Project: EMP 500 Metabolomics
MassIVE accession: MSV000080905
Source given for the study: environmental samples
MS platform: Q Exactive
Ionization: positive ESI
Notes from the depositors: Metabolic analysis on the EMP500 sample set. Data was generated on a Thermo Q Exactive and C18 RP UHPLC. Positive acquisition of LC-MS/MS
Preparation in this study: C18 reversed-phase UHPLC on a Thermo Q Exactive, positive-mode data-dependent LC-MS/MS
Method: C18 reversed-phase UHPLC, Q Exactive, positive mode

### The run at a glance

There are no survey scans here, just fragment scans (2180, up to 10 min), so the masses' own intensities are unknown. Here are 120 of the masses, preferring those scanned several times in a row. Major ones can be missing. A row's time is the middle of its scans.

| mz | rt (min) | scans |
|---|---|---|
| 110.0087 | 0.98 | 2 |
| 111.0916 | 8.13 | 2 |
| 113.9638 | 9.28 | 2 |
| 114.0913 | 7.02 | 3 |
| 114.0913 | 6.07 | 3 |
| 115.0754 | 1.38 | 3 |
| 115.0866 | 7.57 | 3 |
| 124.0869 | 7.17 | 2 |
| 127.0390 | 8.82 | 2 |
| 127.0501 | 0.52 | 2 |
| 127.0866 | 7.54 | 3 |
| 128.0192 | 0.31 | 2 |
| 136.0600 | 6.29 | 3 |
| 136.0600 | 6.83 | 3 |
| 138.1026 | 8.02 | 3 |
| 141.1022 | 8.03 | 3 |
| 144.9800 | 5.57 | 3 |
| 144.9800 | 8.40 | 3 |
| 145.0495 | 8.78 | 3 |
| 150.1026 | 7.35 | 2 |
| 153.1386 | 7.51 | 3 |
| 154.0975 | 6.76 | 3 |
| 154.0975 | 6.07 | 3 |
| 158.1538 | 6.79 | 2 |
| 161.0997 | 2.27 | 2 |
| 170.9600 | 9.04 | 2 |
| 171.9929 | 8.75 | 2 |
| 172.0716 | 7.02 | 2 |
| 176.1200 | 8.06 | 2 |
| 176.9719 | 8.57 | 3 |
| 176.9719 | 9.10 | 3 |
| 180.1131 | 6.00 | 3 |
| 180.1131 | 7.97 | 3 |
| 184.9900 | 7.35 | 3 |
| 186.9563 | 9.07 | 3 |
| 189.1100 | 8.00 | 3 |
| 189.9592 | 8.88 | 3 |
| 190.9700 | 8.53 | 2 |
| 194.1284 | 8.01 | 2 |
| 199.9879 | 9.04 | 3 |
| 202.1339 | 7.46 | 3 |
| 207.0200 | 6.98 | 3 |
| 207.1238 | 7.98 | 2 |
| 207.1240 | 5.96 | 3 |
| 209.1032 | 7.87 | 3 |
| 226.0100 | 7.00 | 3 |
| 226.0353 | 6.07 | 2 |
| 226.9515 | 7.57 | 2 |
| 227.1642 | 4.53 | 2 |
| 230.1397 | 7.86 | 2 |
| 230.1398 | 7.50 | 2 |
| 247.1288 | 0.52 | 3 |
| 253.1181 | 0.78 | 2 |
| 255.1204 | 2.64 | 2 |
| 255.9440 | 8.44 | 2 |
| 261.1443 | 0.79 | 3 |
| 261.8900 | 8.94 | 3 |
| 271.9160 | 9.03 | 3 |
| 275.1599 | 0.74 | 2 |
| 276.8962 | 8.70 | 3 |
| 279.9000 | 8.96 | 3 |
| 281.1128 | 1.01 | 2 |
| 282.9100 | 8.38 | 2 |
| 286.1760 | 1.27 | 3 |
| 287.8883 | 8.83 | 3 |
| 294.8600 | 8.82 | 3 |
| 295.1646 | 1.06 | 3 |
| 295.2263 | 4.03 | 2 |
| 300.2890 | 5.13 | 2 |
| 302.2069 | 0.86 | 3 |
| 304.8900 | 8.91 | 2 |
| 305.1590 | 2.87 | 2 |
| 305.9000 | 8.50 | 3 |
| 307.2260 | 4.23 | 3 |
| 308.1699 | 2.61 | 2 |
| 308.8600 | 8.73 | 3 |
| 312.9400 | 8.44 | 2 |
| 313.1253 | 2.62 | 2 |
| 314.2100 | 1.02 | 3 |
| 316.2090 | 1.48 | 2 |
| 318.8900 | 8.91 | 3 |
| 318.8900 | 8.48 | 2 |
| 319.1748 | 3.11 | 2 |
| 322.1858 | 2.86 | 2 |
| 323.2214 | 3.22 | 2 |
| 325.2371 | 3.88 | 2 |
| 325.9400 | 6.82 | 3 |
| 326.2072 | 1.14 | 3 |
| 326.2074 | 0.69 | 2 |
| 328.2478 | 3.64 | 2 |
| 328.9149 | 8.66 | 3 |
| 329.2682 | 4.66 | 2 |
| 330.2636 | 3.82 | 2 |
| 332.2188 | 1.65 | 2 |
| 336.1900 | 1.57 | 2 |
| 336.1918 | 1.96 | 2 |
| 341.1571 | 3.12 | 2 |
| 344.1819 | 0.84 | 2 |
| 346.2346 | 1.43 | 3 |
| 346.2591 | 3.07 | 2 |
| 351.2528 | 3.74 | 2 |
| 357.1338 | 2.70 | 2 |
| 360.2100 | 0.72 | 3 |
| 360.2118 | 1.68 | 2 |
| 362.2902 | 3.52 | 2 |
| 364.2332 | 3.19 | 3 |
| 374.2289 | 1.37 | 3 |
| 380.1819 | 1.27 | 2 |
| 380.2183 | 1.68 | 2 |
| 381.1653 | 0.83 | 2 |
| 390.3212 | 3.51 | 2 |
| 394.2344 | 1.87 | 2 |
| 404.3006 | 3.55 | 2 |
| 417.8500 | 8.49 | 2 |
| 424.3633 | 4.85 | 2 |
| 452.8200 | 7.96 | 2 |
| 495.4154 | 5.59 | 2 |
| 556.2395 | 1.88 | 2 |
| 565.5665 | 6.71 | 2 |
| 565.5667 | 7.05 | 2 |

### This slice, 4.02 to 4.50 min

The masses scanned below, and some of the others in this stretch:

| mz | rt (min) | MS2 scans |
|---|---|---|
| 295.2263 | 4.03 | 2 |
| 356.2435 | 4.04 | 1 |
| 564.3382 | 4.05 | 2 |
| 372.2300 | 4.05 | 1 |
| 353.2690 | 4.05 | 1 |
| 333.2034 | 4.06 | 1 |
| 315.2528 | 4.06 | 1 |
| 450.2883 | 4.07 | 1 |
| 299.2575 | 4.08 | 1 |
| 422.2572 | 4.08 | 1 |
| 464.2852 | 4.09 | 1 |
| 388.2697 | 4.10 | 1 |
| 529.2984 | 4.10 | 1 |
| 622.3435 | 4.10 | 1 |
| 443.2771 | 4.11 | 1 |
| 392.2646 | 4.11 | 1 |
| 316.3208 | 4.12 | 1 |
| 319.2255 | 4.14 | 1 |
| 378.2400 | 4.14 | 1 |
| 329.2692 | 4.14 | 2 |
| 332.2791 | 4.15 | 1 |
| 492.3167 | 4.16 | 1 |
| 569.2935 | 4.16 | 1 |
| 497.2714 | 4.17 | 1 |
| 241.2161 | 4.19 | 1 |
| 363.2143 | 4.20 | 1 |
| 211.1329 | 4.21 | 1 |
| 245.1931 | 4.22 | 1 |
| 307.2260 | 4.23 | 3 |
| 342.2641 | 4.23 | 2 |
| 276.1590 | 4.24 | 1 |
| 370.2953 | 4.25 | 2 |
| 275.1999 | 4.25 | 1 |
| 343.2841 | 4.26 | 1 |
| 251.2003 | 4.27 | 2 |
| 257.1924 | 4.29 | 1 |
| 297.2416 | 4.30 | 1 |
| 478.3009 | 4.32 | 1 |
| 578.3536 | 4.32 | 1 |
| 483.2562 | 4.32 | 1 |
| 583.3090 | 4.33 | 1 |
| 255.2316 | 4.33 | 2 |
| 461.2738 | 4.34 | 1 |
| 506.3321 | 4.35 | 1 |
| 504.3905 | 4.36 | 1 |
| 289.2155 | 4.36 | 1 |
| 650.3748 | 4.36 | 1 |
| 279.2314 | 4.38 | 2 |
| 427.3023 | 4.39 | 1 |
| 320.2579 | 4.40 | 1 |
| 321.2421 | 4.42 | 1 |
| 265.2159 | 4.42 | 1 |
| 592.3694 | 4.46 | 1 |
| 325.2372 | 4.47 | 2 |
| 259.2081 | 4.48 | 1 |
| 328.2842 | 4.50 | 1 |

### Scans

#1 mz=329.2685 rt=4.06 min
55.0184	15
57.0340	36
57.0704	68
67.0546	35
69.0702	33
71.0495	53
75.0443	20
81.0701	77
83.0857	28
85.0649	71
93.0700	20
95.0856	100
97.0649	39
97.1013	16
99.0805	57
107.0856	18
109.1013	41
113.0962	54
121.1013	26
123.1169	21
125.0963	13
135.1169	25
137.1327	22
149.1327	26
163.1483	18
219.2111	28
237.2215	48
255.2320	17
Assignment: Likely formula C19H36O4 ([M+H]+, ion C19H37O4+). (p = 0.96). Class: Glycerolipids.
Assigned peaks:
55.0184 = C3H3O+
57.0340 = C3H5O+
57.0704 = C4H9+
67.0546 = C5H7+
69.0702 = C5H9+
71.0495 = C4H7O+
75.0443 = C3H7O2+
81.0701 = C6H9+
83.0857 = C6H11+
85.0649 = C5H9O+
93.0700 = C7H9+
95.0856 = C7H11+
97.0649 = C6H9O+
97.1013 = C7H13+
99.0805 = C6H11O+
107.0856 = C8H11+
109.1013 = C8H13+
113.0962 = C7H13O+
121.1013 = C9H13+
123.1169 = C9H15+
125.0963 = C8H13O+
135.1169 = C10H15+
137.1327 = C10H17+
149.1327 = C11H17+
163.1483 = C12H19+
219.2111 = C16H27+
237.2215 = C16H29O+ (C3H8O3 lost)
255.2320 = C16H31O2+ (C3H6O2 lost)

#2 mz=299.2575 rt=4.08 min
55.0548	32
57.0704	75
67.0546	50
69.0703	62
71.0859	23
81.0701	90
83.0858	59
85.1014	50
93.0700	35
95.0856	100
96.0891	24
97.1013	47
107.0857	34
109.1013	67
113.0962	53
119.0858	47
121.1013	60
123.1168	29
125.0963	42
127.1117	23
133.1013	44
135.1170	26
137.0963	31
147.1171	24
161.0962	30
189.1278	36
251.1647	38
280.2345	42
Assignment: Level 3: related to FA 18:3;O, with +H4 (+4.0313 Da). Likely C18H34O3, observed as [M+H]+. The scaffold is a hypothesis.
Assigned peaks:
55.0548 = C4H7+
57.0704 = C4H9+
67.0546 = C5H7+
69.0703 = C5H9+
71.0859 = C5H11+
81.0701 = C6H9+
83.0858 = C6H11+
85.1014 = C6H13+
93.0700 = C7H9+
95.0856 = C7H11+
97.1013 = C7H13+
107.0857 = C8H11+
109.1013 = C8H13+
113.0962 = C7H13O+
119.0858 = C9H11+
121.1013 = C9H13+
123.1168 = C9H15+
125.0963 = C8H13O+
127.1117 = C8H15O+
133.1013 = C10H13+
135.1170 = C10H15+
137.0963 = C9H13O+
147.1171 = C11H15+

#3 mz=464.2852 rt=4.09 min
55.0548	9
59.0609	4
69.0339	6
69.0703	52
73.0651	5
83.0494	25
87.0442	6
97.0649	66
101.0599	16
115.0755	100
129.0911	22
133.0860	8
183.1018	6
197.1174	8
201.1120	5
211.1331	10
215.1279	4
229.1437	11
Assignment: Likely formula C22H38O9 ([M+NH4]+, ion C22H42NO9+). (p = 0.98).
Assigned peaks:
55.0548 = C4H7+
69.0339 = C4H5O+
69.0703 = C5H9+
73.0651 = C4H9O+
83.0494 = C5H7O+
87.0442 = C4H7O2+
97.0649 = C6H9O+
101.0599 = C5H9O2+
115.0755 = C6H11O2+
129.0911 = C7H13O2+
133.0860 = C6H13O3+
183.1018 = C10H15O3+
197.1174 = C11H17O3+
201.1120 = C10H17O4+
211.1331 = C12H19O3+
215.1279 = C11H19O4+
229.1437 = C12H21O4+

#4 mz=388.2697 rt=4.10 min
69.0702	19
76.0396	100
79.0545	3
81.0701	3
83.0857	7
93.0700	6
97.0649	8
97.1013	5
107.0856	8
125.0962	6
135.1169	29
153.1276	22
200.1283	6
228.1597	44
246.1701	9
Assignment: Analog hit: 3-hydroxy-2-[[3-(3-hydroxy-6-methylheptanoyl)oxy-8-methylnonanoyl]amino]propanoic acid | CC(C)CCCCC(CC(=O)NC(CO)C(=O)O)OC(=O)CC(O)CCC(C)C | [M+H]+ | delta -30.0106 | -CH2O. That gives C20H37NO6 ([M+H]+). The link is tentative.
Assigned peaks:
76.0396 = C2H6NO2+
79.0545 = C6H7+
81.0701 = C6H9+
83.0857 = C6H11+
93.0700 = C7H9+
97.0649 = C6H9O+
97.1013 = C7H13+
107.0856 = C8H11+
125.0962 = C8H13O+
135.1169 = C10H15+
153.1276 = C10H17O+
200.1283 = C10H18NO3+
228.1597 = C12H22NO3+
246.1701 = C12H24NO4+

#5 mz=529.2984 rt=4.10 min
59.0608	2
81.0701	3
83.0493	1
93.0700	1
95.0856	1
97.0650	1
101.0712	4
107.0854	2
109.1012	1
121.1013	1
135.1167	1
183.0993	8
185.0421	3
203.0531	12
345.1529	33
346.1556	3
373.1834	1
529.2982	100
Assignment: Small ions: 107.0854 C8H11+, 101.0712 C4H9N2O+, 81.0701 C6H9+, 59.0608 C2H7N2+.

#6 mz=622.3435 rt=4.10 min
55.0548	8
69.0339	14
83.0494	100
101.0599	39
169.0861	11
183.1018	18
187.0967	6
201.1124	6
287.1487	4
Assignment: Likely formula C29H48O13 ([M+NH4]+, ion C29H52NO13+). (p = 0.98). Class: Carboxylic acids and derivatives.
Assigned peaks:
55.0548 = C4H7+
69.0339 = C4H5O+
83.0494 = C5H7O+
101.0599 = C5H9O2+
169.0861 = C9H13O3+
183.1018 = C10H15O3+
187.0967 = C9H15O4+
201.1124 = C10H17O4+

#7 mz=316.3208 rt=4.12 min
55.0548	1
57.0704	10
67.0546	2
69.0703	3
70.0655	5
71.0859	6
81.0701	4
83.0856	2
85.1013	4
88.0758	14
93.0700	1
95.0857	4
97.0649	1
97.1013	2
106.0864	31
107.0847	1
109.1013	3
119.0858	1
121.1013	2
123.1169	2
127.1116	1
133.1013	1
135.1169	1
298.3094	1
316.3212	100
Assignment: Ion formula C19H42NO2+; adduct and structure open. (p = 1.00). Class: Fatty Acyls.
Assigned peaks:
55.0548 = C4H7+
57.0704 = C4H9+
67.0546 = C5H7+
69.0703 = C5H9+
71.0859 = C5H11+
81.0701 = C6H9+
83.0856 = C6H11+
85.1013 = C6H13+
93.0700 = C7H9+
95.0857 = C7H11+
97.1013 = C7H13+
109.1013 = C8H13+
121.1013 = C9H13+
123.1169 = C9H15+
316.3212 = precursor

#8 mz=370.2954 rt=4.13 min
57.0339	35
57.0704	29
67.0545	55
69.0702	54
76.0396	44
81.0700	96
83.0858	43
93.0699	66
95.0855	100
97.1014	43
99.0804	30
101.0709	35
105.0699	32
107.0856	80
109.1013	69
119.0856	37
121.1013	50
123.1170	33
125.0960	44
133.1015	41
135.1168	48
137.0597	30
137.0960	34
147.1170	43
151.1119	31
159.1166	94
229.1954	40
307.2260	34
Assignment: Ion formula C21H40NO4+; adduct and structure open. (p = 0.92).
Assigned peaks:
57.0339 = C3H5O+
57.0704 = C4H9+
67.0545 = C5H7+
69.0702 = C5H9+
81.0700 = C6H9+
83.0858 = C6H11+
93.0699 = C7H9+
95.0855 = C7H11+
97.1014 = C7H13+
99.0804 = C6H11O+
105.0699 = C8H9+
107.0856 = C8H11+
109.1013 = C8H13+
119.0856 = C9H11+
121.1013 = C9H13+
123.1170 = C9H15+
125.0960 = C8H13O+
133.1015 = C10H13+
135.1168 = C10H15+
137.0597 = C8H9O2+
137.0960 = C9H13O+
147.1170 = C11H15+
151.1119 = C10H15O+
159.1166 = C12H15+
307.2260 = C19H31O3+

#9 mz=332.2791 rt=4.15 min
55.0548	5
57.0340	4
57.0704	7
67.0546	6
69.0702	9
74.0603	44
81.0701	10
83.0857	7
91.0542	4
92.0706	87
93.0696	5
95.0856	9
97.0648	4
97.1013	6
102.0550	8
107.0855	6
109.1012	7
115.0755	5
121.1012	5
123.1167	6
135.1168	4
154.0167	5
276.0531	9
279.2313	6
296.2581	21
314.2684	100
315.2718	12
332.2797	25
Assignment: Likely formula C18H37NO4 ([M+H]+, ion C18H38NO4+). (p = 0.81).
Assigned peaks:
55.0548 = C4H7+
57.0704 = C4H9+
67.0546 = C5H7+
69.0702 = C5H9+
74.0603 = C3H8NO+
81.0701 = C6H9+
83.0857 = C6H11+
91.0542 = C7H7+
92.0706 = C3H10NO2+
93.0696 = C7H9+
95.0856 = C7H11+
97.1013 = C7H13+
102.0550 = C4H8NO2+
107.0855 = C8H11+
109.1012 = C8H13+
115.0755 = C6H11O2+
121.1012 = C9H13+
123.1167 = C9H15+
135.1168 = C10H15+
279.2313 = C18H31O2+ (2 H2O + NH3 lost)
296.2581 = C18H34NO2+ (2 H2O lost)
314.2684 = C18H36NO3+ (H2O lost)
332.2797 = precursor

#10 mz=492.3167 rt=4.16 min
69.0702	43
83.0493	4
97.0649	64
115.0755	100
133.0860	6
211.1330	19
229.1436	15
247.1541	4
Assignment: Likely formula C24H42O9 ([M+NH4]+, ion C24H46NO9+). (p = 0.97).
Assigned peaks:
69.0702 = C5H9+
97.0649 = C6H9O+
115.0755 = C6H11O2+
133.0860 = C6H13O3+
211.1330 = C12H19O3+
229.1436 = C12H21O4+
247.1541 = C12H23O5+

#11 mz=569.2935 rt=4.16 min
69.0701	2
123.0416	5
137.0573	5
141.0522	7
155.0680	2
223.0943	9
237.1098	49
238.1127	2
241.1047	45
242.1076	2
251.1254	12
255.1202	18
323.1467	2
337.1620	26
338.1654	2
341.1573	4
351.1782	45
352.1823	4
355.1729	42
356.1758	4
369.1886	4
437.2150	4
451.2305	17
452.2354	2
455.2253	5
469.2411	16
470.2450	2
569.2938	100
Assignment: Likely formula C27H46O11 ([M+Na]+, ion C27H46NaO11+). (p = 0.98).
Assigned peaks:
69.0701 = C5H9+
123.0416 = C5H8NaO2+
137.0573 = C6H10NaO2+
141.0522 = C5H10NaO3+
155.0680 = C6H12NaO3+
223.0943 = C10H16NaO4+
237.1098 = C11H18NaO4+
241.1047 = C10H18NaO5+
251.1254 = C12H20NaO4+
255.1202 = C11H20NaO5+
323.1467 = C15H24NaO6+
337.1620 = C16H26NaO6+
341.1573 = C15H26NaO7+
351.1782 = C17H28NaO6+
355.1729 = C16H28NaO7+
369.1886 = C17H30NaO7+
437.2150 = C21H34NaO8+
569.2938 = precursor

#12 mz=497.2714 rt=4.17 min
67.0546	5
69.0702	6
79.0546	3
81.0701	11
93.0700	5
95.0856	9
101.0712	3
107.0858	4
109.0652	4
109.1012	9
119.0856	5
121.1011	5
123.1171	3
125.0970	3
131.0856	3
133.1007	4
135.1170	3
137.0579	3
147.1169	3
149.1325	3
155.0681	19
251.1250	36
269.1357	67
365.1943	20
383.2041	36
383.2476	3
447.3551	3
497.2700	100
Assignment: Comes out with scan 10, and together they fit one molecule, C24H42O9, as [M+NH4]+ there and [M+Na]+ here. The ion is then C24H42NaO9+.
Assigned peaks:
67.0546 = C5H7+
69.0702 = C5H9+
79.0546 = C6H7+
81.0701 = C6H9+
93.0700 = C7H9+
95.0856 = C7H11+
107.0858 = C8H11+
109.0652 = C7H9O+
109.1012 = C8H13+
119.0856 = C9H11+
121.1011 = C9H13+
123.1171 = C9H15+
125.0970 = C8H13O+
131.0856 = C10H11+
133.1007 = C10H13+
135.1170 = C10H15+
137.0579 = C6H10NaO2+
147.1169 = C11H15+
149.1325 = C11H17+
155.0681 = C6H12NaO3+
251.1250 = C12H20NaO4+
269.1357 = C12H22NaO5+
365.1943 = C18H30NaO6+
383.2041 = C18H32NaO7+
497.2700 = precursor

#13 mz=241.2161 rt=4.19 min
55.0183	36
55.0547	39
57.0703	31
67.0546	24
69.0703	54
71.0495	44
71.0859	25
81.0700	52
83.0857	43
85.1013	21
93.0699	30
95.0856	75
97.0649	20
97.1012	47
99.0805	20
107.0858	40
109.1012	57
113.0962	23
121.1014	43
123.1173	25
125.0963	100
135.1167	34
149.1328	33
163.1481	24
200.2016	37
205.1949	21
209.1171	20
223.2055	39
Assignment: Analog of FA 18:2;O; mass difference -56.0262, -C3H4O. Likely C15H28O2, observed as [M+H]+. Treat the relationship as a lead only.
Assigned peaks:
55.0183 = C3H3O+
55.0547 = C4H7+
57.0703 = C4H9+
67.0546 = C5H7+
69.0703 = C5H9+
71.0495 = C4H7O+
71.0859 = C5H11+
81.0700 = C6H9+
83.0857 = C6H11+
85.1013 = C6H13+
93.0699 = C7H9+
95.0856 = C7H11+
97.0649 = C6H9O+
97.1012 = C7H13+
99.0805 = C6H11O+
107.0858 = C8H11+
109.1012 = C8H13+
121.1014 = C9H13+
123.1173 = C9H15+
125.0963 = C8H13O+
163.1481 = C12H19+
205.1949 = C15H25+ (2 H2O lost)
223.2055 = C15H27O+ (H2O lost)

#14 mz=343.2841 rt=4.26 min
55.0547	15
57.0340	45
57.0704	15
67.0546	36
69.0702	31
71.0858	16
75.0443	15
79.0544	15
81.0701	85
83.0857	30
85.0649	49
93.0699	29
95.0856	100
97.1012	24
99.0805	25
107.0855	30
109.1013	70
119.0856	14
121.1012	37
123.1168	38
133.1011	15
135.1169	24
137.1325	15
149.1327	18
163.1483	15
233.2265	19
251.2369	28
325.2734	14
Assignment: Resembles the [M+H]+ spectrum of MG 18:1 (m/z 357.2999); the precursor differs by -CH2. So [M+H]+ of C20H38O4. Suggests one CH2 fewer (demethylated form or lower homolog). The formula is firmer than the structure.
Assigned peaks:
55.0547 = C4H7+
57.0340 = C3H5O+
57.0704 = C4H9+
67.0546 = C5H7+
69.0702 = C5H9+
71.0858 = C5H11+
79.0544 = C6H7+
81.0701 = C6H9+
83.0857 = C6H11+
85.0649 = C5H9O+
93.0699 = C7H9+
95.0856 = C7H11+
97.1012 = C7H13+
99.0805 = C6H11O+
107.0855 = C8H11+
109.1013 = C8H13+
121.1012 = C9H13+
123.1168 = C9H15+
135.1169 = C10H15+
137.1325 = C10H17+
149.1327 = C11H17+
163.1483 = C12H19+
233.2265 = C17H29+
251.2369 = C17H31O+ (C3H8O3 lost)
325.2734 = C20H37O3+ (H2O lost)

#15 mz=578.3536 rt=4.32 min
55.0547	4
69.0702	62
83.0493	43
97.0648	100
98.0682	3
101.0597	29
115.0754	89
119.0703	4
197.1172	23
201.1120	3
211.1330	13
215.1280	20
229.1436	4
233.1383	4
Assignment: Likely formula C28H48O11 ([M+NH4]+, ion C28H52NO11+). (p = 0.96). Class: Carboxylic acids and derivatives.
Assigned peaks:
55.0547 = C4H7+
69.0702 = C5H9+
83.0493 = C5H7O+
97.0648 = C6H9O+
101.0597 = C5H9O2+
115.0754 = C6H11O2+
119.0703 = C5H11O3+
197.1172 = C11H17O3+
211.1330 = C12H19O3+
215.1280 = C11H19O4+
233.1383 = C11H21O5+

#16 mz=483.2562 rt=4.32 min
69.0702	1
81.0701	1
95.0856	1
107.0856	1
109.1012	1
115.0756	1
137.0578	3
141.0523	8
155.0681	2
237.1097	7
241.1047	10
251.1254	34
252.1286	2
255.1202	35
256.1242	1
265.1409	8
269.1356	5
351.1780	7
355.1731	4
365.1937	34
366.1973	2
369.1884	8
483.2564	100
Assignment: Likely formula C23H40O9 ([M+Na]+, ion C23H40NaO9+). (p = 0.98).
Assigned peaks:
137.0578 = C6H10NaO2+
141.0523 = C5H10NaO3+
155.0681 = C6H12NaO3+
237.1097 = C11H18NaO4+
241.1047 = C10H18NaO5+
251.1254 = C12H20NaO4+
255.1202 = C11H20NaO5+
265.1409 = C13H22NaO4+
269.1356 = C12H22NaO5+
351.1780 = C17H28NaO6+
355.1731 = C16H28NaO7+
365.1937 = C18H30NaO6+
369.1884 = C17H30NaO7+
483.2564 = precursor

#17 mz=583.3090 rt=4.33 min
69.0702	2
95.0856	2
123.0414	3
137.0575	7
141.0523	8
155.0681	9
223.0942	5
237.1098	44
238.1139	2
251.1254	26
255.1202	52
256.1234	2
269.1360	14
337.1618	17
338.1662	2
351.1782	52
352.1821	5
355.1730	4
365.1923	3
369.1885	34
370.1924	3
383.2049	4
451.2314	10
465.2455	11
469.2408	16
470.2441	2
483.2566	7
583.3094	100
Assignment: Appears at about the same time as scan 15, and together they fit one molecule, C28H48O11, as [M+NH4]+ there and [M+Na]+ here. The ion is then C28H48NaO11+.
Assigned peaks:
69.0702 = C5H9+
123.0414 = C5H8NaO2+
137.0575 = C6H10NaO2+
141.0523 = C5H10NaO3+
155.0681 = C6H12NaO3+
223.0942 = C10H16NaO4+
237.1098 = C11H18NaO4+
251.1254 = C12H20NaO4+
255.1202 = C11H20NaO5+
269.1360 = C12H22NaO5+
337.1618 = C16H26NaO6+
351.1782 = C17H28NaO6+
355.1730 = C16H28NaO7+
365.1923 = C18H30NaO6+
369.1885 = C17H30NaO7+
451.2314 = C22H36NaO8+
465.2455 = C23H38NaO8+
583.3094 = precursor

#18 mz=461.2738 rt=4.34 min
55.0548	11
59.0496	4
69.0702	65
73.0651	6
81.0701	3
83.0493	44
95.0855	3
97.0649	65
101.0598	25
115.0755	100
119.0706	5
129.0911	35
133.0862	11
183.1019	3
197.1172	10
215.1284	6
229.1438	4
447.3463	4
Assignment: Comes out with scan 16, and the two masses fit one molecule, C23H40O9, as [M+Na]+ there and [M+H]+ here. That would make the ion C23H41O9+.
Assigned peaks:
55.0548 = C4H7+
69.0702 = C5H9+
73.0651 = C4H9O+
83.0493 = C5H7O+
97.0649 = C6H9O+
101.0598 = C5H9O2+
115.0755 = C6H11O2+
119.0706 = C5H11O3+
129.0911 = C7H13O2+
133.0862 = C6H13O3+
197.1172 = C11H17O3+
215.1284 = C11H19O4+

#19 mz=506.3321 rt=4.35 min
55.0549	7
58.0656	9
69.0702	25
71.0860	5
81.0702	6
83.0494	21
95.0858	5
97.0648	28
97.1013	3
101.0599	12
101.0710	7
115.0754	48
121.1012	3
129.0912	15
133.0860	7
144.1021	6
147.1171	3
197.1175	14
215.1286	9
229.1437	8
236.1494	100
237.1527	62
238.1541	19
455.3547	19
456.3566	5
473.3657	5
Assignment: Ion formula probably C25H48NO9+. A better scan would help confirm this. (p = 0.84).
Assigned peaks:
55.0549 = C4H7+
69.0702 = C5H9+
71.0860 = C5H11+
81.0702 = C6H9+
83.0494 = C5H7O+
95.0858 = C7H11+
97.0648 = C6H9O+
101.0599 = C5H9O2+
115.0754 = C6H11O2+
129.0912 = C7H13O2+
133.0860 = C6H13O3+
197.1175 = C11H17O3+
215.1286 = C11H19O4+
229.1437 = C12H21O4+
236.1494 = C10H22NO5+
237.1527 = C17H19N+•

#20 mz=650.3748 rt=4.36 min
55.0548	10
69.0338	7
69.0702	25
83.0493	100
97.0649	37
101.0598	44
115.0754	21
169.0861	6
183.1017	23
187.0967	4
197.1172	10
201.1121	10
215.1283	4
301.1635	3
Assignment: Likely formula C31H52O13 ([M+NH4]+, ion C31H56NO13+). (p = 0.97). Class: Carboxylic acids and derivatives.
Assigned peaks:
55.0548 = C4H7+
69.0338 = C4H5O+
69.0702 = C5H9+
83.0493 = C5H7O+
97.0649 = C6H9O+
101.0598 = C5H9O2+
115.0754 = C6H11O2+
169.0861 = C9H13O3+
183.1017 = C10H15O3+
197.1172 = C11H17O3+
201.1121 = C10H17O4+

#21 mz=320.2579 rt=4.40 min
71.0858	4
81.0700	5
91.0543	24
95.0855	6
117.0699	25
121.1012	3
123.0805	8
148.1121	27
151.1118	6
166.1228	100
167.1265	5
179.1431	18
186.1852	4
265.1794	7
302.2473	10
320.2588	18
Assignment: Likely formula C20H33NO2 ([M+H]+, ion C20H34NO2+). (p = 0.99).
Chance of each structure for C20H33NO2 [M+H]+:
CCCCCCCCCC(=O)N(C)C(CO)Cc1ccccc1 (in silico) 19%
something else 81%
Assigned peaks:
71.0858 = C5H11+
81.0700 = C6H9+
91.0543 = C7H7+
95.0855 = C7H11+
117.0699 = C9H9+
123.0805 = C8H11O+
148.1121 = C10H14N+
151.1118 = C10H15O+
166.1228 = C10H16NO+
179.1431 = C12H19O+
302.2473 = C20H32NO+ (H2O lost)
320.2588 = precursor

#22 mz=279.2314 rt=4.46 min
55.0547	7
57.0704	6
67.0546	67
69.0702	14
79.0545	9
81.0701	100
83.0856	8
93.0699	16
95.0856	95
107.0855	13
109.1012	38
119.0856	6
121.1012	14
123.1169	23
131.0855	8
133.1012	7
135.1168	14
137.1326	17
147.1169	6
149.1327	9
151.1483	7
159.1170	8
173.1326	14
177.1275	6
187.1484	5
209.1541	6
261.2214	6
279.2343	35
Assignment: Ion formula C18H31O2+; adduct and structure open. (p = 1.00). Class: Fatty Acyls.
Assigned peaks:
55.0547 = C4H7+
57.0704 = C4H9+
67.0546 = C5H7+
69.0702 = C5H9+
79.0545 = C6H7+
81.0701 = C6H9+
83.0856 = C6H11+
93.0699 = C7H9+
95.0856 = C7H11+
107.0855 = C8H11+
109.1012 = C8H13+
119.0856 = C9H11+
121.1012 = C9H13+
123.1169 = C9H15+
131.0855 = C10H11+
133.1012 = C10H13+
135.1168 = C10H15+
137.1326 = C10H17+
147.1169 = C11H15+
149.1327 = C11H17+
151.1483 = C11H19+
177.1275 = C12H17O+
209.1541 = C13H21O2+ (C5H10 lost)
261.2214 = C18H29O+ (H2O lost)
279.2343 = precursor

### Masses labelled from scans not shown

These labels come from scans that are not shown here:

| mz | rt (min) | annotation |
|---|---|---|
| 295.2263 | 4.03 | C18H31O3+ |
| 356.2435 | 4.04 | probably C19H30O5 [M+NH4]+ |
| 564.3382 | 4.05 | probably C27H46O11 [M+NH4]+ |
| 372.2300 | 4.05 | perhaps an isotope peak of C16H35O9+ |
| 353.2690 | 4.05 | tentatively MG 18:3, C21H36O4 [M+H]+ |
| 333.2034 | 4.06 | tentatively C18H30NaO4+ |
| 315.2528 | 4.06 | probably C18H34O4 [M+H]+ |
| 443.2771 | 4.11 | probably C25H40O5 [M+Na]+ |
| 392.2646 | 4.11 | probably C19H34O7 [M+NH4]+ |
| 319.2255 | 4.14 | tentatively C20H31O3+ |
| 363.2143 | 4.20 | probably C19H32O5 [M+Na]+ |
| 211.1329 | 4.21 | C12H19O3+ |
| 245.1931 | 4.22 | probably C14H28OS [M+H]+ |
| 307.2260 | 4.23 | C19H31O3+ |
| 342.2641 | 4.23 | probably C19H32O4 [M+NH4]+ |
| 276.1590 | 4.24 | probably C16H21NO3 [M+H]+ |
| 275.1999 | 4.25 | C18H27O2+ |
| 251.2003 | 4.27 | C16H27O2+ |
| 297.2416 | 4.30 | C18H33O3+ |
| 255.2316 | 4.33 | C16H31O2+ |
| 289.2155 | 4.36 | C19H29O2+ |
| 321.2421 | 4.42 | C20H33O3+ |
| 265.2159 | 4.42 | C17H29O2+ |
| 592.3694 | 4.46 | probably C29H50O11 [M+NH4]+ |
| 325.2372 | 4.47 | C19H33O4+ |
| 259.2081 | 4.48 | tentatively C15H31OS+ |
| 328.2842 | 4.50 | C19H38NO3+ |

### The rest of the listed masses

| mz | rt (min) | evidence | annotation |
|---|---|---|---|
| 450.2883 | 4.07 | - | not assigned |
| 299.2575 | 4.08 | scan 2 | probably C18H34O3 [M+H]+ |
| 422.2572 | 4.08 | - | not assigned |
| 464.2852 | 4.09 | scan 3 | probably C22H38O9 [M+NH4]+ |
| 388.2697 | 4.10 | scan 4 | probably C20H37NO6 [M+H]+ |
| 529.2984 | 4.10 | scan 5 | not assigned |
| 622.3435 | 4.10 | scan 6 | probably C29H48O13 [M+NH4]+ |
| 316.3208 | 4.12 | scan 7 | C19H42NO2+ |
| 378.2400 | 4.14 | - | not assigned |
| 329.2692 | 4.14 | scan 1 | probably C19H36O4 [M+H]+ |
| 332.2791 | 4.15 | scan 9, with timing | probably [M+NH4]+ of the molecule that gives 315.2528 (C18H34O4) |
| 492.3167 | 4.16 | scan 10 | probably C24H42O9 [M+NH4]+ |
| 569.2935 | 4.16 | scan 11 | probably C27H46O11 [M+Na]+ |
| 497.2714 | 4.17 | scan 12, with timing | probably [M+Na]+ of the molecule that gives 492.3167 (C24H42O9) |
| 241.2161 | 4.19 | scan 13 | probably C15H28O2 [M+H]+ |
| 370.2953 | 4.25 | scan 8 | C21H40NO4+ |
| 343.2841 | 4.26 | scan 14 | probably C20H38O4 [M+H]+ |
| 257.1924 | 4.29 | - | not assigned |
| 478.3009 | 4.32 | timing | probably [M+NH4]+ of the molecule that gives 483.2562 (C23H40O9) |
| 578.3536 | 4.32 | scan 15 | probably C28H48O11 [M+NH4]+ |
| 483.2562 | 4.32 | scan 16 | probably C23H40O9 [M+Na]+ |
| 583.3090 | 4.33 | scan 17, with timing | probably [M+Na]+ of the molecule that gives 578.3536 (C28H48O11) |
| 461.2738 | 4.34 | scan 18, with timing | probably [M+H]+ of the molecule that gives 483.2562 (C23H40O9) |
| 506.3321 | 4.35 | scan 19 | tentatively C25H48NO9+ |
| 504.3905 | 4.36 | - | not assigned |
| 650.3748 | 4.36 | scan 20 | probably C31H52O13 [M+NH4]+ |
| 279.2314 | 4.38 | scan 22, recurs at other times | C18H31O2+ (perhaps background, or a peak's tail) |
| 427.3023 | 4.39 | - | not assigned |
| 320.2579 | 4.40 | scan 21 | probably C20H33NO2 [M+H]+ |

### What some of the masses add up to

- At 4.06 min, 2 masses probably come from one molecule, C18H34O4: 315.2528 [M+H]+ and 332.2791 [M+NH4]+.
- At 4.16 min, 2 masses probably come from one molecule, C24H42O9: 492.3167 [M+NH4]+ and 497.2714 [M+Na]+.
- At 4.32 min, 2 masses probably come from one molecule, C28H48O11: 578.3536 [M+NH4]+ and 583.3090 [M+Na]+.
- At 4.32 min, 3 masses probably come from one molecule, C23H40O9: 483.2562 [M+Na]+, 461.2738 [M+H]+ and 478.3009 [M+NH4]+.